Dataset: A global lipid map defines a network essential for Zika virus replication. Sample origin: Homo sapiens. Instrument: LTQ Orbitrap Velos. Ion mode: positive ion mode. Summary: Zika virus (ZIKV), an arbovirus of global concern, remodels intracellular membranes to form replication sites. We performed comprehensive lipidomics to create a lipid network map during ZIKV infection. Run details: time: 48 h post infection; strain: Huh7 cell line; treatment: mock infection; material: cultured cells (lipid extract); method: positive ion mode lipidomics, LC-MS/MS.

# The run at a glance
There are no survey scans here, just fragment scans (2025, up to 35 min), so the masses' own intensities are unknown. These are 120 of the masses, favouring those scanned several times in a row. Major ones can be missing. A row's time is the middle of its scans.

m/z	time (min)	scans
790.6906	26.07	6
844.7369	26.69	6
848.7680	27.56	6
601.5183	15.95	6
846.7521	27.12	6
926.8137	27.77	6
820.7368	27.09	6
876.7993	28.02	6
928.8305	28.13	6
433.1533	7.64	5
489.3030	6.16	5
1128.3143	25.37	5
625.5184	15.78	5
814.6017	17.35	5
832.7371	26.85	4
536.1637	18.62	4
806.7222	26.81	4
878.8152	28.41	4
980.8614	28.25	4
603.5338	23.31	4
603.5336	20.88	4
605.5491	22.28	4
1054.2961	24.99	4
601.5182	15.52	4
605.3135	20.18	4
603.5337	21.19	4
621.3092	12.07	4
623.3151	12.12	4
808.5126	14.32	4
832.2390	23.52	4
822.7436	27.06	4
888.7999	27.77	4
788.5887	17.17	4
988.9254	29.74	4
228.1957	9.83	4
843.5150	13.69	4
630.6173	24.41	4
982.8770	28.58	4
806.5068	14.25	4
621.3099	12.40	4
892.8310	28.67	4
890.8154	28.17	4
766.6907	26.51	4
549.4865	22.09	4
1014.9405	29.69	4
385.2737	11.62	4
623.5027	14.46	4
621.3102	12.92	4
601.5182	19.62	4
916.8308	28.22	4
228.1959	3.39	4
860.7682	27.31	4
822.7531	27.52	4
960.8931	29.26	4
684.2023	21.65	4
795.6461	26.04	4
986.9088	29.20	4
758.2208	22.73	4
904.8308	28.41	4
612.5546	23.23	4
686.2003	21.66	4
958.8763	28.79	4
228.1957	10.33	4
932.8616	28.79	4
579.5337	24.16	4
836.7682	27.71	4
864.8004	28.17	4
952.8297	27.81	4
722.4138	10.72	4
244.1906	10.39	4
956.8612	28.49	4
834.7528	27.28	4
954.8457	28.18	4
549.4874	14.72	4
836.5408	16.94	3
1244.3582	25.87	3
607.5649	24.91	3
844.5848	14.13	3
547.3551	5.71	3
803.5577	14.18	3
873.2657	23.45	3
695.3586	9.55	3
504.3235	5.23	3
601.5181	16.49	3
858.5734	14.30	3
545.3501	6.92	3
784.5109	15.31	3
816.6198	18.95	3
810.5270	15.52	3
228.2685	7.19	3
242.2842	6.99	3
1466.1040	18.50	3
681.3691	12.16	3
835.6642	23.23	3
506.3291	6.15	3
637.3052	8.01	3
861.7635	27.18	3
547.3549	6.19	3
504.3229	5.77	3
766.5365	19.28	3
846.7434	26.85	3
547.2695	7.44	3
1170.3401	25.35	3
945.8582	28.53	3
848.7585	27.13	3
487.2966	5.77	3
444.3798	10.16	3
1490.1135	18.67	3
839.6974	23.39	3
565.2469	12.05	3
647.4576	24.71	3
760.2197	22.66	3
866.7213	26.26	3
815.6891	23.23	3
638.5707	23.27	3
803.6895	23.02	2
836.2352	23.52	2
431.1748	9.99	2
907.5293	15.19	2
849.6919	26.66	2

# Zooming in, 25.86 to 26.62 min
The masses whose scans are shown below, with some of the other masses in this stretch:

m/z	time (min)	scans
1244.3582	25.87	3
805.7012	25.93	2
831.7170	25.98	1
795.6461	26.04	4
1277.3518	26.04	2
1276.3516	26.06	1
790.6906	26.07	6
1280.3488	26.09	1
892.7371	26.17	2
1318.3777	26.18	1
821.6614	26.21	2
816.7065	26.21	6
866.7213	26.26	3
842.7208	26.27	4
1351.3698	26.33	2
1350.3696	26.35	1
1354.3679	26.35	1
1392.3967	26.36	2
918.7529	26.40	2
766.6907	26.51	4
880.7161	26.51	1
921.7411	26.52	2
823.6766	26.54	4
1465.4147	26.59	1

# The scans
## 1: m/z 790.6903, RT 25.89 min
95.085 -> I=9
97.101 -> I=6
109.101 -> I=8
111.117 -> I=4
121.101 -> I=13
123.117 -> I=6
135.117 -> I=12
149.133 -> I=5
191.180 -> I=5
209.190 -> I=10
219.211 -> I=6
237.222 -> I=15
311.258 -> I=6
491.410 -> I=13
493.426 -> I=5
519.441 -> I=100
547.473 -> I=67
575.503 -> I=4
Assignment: Level 3: TG 46:3 | C49H88O6 | [M+NH4]+. Only the total of carbons and double bonds is known.

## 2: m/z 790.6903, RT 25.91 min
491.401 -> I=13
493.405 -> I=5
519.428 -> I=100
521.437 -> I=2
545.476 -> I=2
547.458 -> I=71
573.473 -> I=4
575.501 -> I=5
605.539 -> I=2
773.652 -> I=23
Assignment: Composition C49H92NO6+; not identified further. A better scan would help confirm this.

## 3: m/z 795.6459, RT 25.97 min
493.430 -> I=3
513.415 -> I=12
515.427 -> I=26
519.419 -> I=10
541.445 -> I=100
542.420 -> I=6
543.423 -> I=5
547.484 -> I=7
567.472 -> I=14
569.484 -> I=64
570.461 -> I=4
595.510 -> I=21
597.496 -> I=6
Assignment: Elutes with scan 1, and the two masses fit one molecule, C49H88O6, as [M+NH4]+ there and [M+Na]+ here. So this ion is probably C49H88NaO6+.

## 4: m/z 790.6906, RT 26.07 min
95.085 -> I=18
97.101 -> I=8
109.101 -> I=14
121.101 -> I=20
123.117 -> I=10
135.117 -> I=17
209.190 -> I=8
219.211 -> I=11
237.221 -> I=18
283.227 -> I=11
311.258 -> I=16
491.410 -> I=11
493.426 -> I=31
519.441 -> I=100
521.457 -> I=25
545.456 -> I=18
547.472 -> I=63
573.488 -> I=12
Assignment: [M+NH4]+ of TG 46:3, C49H88O6 (rule-based lipid annotation).

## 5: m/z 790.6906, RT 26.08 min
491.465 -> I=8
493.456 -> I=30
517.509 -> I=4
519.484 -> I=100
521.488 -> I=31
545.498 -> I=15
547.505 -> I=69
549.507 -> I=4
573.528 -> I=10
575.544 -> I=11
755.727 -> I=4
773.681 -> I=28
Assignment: Composition C49H92NO6+; not identified further. A better scan would help confirm this.

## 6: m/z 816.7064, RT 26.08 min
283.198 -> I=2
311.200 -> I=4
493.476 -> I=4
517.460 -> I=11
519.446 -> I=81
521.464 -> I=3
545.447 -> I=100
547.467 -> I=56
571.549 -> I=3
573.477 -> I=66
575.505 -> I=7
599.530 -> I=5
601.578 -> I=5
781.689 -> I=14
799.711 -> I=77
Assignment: Composition C51H94NO6+; not identified further.

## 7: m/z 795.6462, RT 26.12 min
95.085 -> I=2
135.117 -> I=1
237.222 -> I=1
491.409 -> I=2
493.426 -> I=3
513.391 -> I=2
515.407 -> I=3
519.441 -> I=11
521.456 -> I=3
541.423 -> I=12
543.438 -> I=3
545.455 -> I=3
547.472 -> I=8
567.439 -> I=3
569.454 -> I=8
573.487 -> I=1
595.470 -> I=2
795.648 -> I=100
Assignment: This mass peaks at the same time as that of scan 1, and the two masses fit one molecule, C49H88O6, as [M+NH4]+ there and [M+Na]+ here. That would make the ion C49H88NaO6+.

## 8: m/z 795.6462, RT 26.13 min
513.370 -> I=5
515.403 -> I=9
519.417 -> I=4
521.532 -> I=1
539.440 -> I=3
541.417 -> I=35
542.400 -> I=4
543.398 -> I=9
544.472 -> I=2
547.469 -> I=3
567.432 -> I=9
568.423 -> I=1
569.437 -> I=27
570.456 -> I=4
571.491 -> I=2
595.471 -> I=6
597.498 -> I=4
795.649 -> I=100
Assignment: This mass peaks at the same time as that of scan 1, and together they fit one molecule, C49H88O6, as [M+NH4]+ there and [M+Na]+ here. So this ion is probably C49H88NaO6+.

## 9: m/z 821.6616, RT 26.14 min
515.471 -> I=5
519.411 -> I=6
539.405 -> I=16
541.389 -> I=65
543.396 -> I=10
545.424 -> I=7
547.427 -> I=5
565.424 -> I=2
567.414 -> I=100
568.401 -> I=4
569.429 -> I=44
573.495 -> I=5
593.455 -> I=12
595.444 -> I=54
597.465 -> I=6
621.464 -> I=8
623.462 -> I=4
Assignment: Best ion formula, uncertain: C51H90NaO6+. A better scan would help confirm this.

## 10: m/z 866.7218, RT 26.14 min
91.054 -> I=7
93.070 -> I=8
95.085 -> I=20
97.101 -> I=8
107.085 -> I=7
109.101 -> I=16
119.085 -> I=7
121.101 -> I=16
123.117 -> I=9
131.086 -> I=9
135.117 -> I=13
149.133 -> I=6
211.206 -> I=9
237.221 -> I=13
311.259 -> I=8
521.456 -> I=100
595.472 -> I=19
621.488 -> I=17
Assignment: [M+NH4]+ of TG 52:7, C55H92O6 (rule-based lipid annotation).

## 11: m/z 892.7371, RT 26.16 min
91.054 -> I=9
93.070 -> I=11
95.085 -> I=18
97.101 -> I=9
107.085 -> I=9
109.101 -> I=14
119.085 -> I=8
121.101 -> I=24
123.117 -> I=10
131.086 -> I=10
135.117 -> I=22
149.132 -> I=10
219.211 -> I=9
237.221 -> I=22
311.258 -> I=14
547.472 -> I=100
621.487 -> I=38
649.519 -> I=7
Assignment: [M+NH4]+ of TG 54:8, C57H94O6 (rule-based lipid annotation).

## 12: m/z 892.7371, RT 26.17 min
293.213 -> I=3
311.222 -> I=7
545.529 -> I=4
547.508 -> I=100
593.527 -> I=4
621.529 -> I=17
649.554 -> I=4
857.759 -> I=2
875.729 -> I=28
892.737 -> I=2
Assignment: Best ion formula, uncertain: C57H98NO6+.

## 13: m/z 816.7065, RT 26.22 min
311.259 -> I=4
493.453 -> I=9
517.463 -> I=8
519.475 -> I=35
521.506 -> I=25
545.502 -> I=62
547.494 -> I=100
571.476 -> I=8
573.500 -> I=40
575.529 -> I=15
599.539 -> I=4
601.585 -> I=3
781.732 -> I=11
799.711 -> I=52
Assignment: Best ion formula, uncertain: C51H94NO6+.

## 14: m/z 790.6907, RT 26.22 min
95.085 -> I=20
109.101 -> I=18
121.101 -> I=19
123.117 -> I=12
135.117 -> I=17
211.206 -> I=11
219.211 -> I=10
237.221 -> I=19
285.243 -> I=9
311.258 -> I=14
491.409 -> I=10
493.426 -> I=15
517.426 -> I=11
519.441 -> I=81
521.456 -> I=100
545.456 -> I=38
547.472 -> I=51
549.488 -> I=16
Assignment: Level 3: TG 46:3 | C49H88O6 | [M+NH4]+. Only the total of carbons and double bonds is known.

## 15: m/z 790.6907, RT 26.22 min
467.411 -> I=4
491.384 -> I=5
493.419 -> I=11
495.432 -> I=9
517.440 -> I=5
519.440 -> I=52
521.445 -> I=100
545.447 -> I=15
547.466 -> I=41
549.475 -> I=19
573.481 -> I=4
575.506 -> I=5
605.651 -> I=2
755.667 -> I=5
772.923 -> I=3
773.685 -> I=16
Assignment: Composition C49H92NO6+; not identified further.

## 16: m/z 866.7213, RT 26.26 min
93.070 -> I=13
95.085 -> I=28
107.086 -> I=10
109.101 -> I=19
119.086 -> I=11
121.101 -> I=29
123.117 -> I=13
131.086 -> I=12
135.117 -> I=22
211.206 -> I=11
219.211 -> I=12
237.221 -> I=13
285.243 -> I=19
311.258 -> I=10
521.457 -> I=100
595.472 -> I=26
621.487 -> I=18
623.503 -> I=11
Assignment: triacylglycerol; TG 52:7; C55H92O6; [M+NH4]+.

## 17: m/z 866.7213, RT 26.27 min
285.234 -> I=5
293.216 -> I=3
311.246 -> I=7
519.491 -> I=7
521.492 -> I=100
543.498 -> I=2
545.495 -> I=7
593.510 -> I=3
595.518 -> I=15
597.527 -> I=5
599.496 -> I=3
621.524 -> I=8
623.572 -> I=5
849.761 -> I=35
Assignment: Likely formula C55H92O6 ([M+NH4]+, ion C55H96NO6+). A better scan would help confirm this.

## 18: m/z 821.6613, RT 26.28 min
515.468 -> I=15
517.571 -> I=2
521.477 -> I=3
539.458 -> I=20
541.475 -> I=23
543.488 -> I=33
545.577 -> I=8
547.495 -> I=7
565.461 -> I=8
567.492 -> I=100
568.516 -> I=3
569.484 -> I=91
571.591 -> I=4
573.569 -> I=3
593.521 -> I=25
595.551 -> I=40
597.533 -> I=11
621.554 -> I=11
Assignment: Best ion formula, uncertain: C51H90NaO6+. A better scan would help confirm this.

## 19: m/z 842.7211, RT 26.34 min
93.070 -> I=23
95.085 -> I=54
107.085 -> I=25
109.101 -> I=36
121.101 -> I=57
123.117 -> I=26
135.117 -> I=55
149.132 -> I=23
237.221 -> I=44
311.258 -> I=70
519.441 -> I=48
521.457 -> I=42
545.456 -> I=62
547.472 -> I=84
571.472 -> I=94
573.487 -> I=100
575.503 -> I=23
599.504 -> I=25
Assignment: triacylglycerol; TG 50:5; C53H92O6; [M+NH4]+.

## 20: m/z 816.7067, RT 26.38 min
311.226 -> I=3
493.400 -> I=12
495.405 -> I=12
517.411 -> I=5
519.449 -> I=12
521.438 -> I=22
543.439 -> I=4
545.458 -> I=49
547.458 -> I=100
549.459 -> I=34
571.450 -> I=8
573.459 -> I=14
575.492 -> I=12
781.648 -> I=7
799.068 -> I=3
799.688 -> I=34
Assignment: Composition C51H94NO6+; not identified further. Likely class: Glycerolipids.

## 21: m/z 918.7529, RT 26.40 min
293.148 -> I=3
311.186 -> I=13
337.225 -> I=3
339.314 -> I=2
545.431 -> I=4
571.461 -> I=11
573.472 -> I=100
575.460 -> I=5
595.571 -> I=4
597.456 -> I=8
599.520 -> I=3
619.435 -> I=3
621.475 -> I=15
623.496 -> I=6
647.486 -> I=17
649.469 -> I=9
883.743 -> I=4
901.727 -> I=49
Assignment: Best ion formula, uncertain: C59H100NO6+.

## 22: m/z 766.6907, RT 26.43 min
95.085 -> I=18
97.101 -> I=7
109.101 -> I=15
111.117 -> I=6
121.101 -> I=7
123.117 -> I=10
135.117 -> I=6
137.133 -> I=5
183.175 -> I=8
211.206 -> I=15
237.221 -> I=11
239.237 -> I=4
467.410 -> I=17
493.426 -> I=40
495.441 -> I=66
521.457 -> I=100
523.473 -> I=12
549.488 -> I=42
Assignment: [M+NH4]+ of TG 44:1, C47H88O6 (rule-based lipid annotation).

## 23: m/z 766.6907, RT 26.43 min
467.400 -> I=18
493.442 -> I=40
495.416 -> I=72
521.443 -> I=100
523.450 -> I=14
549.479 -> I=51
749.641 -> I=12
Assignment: Composition C47H92NO6+; not identified further.

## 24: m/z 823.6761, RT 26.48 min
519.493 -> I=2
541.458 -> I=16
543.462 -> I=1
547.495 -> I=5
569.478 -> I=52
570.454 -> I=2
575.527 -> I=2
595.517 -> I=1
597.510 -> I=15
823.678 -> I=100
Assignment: Best ion formula, uncertain: C53H91O6+. This ion alone may not settle the call.

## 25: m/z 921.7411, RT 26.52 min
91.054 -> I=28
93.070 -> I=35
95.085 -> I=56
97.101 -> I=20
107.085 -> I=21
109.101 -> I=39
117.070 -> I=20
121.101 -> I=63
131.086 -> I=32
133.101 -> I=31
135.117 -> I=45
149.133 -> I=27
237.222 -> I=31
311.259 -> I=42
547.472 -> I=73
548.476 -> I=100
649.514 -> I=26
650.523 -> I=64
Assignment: Small ions: 135.117 C10H15+, 121.101 C9H13+, 109.101 C8H13+, 95.085 C7H11+, 93.070 C7H9+.

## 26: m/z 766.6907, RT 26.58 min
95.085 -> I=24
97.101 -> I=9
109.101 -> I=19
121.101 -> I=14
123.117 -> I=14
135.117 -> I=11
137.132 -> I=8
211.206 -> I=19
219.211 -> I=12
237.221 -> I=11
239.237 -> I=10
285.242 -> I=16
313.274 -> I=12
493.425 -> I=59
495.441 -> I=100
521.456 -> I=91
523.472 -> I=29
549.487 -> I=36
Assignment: Lipid: TG 44:1 (C47H88O6, [M+NH4]+). Only the total of carbons and double bonds is known.

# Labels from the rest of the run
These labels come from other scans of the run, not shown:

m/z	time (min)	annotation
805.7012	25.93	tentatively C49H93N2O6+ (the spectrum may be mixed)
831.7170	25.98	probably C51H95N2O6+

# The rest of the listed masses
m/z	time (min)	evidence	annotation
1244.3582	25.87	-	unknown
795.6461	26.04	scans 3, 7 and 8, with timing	probably [M+Na]+ of the molecule that gives 790.6906 (TG 46:3)
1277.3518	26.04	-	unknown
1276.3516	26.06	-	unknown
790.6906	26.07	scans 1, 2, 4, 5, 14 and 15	TG 46:3, C49H88O6 [M+NH4]+
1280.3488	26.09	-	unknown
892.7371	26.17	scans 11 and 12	TG 54:8, C57H94O6 [M+NH4]+
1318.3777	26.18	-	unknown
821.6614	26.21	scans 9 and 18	tentatively C51H90NaO6+
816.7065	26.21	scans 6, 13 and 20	probably C51H94NO6+
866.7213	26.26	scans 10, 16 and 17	TG 52:7, C55H92O6 [M+NH4]+
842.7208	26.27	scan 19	TG 50:5, C53H92O6 [M+NH4]+
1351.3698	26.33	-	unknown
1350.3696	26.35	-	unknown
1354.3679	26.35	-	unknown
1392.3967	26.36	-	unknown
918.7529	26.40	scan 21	tentatively C59H100NO6+
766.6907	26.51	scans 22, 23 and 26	TG 44:1, C47H88O6 [M+NH4]+
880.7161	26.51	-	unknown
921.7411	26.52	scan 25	unknown
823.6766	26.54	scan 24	tentatively C53H91O6+
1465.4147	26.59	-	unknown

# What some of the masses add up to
- At 26.07 min, 2 masses probably come from one molecule, TG 46:3 (C49H88O6): 790.6906 [M+NH4]+ and 795.6461 [M+Na]+.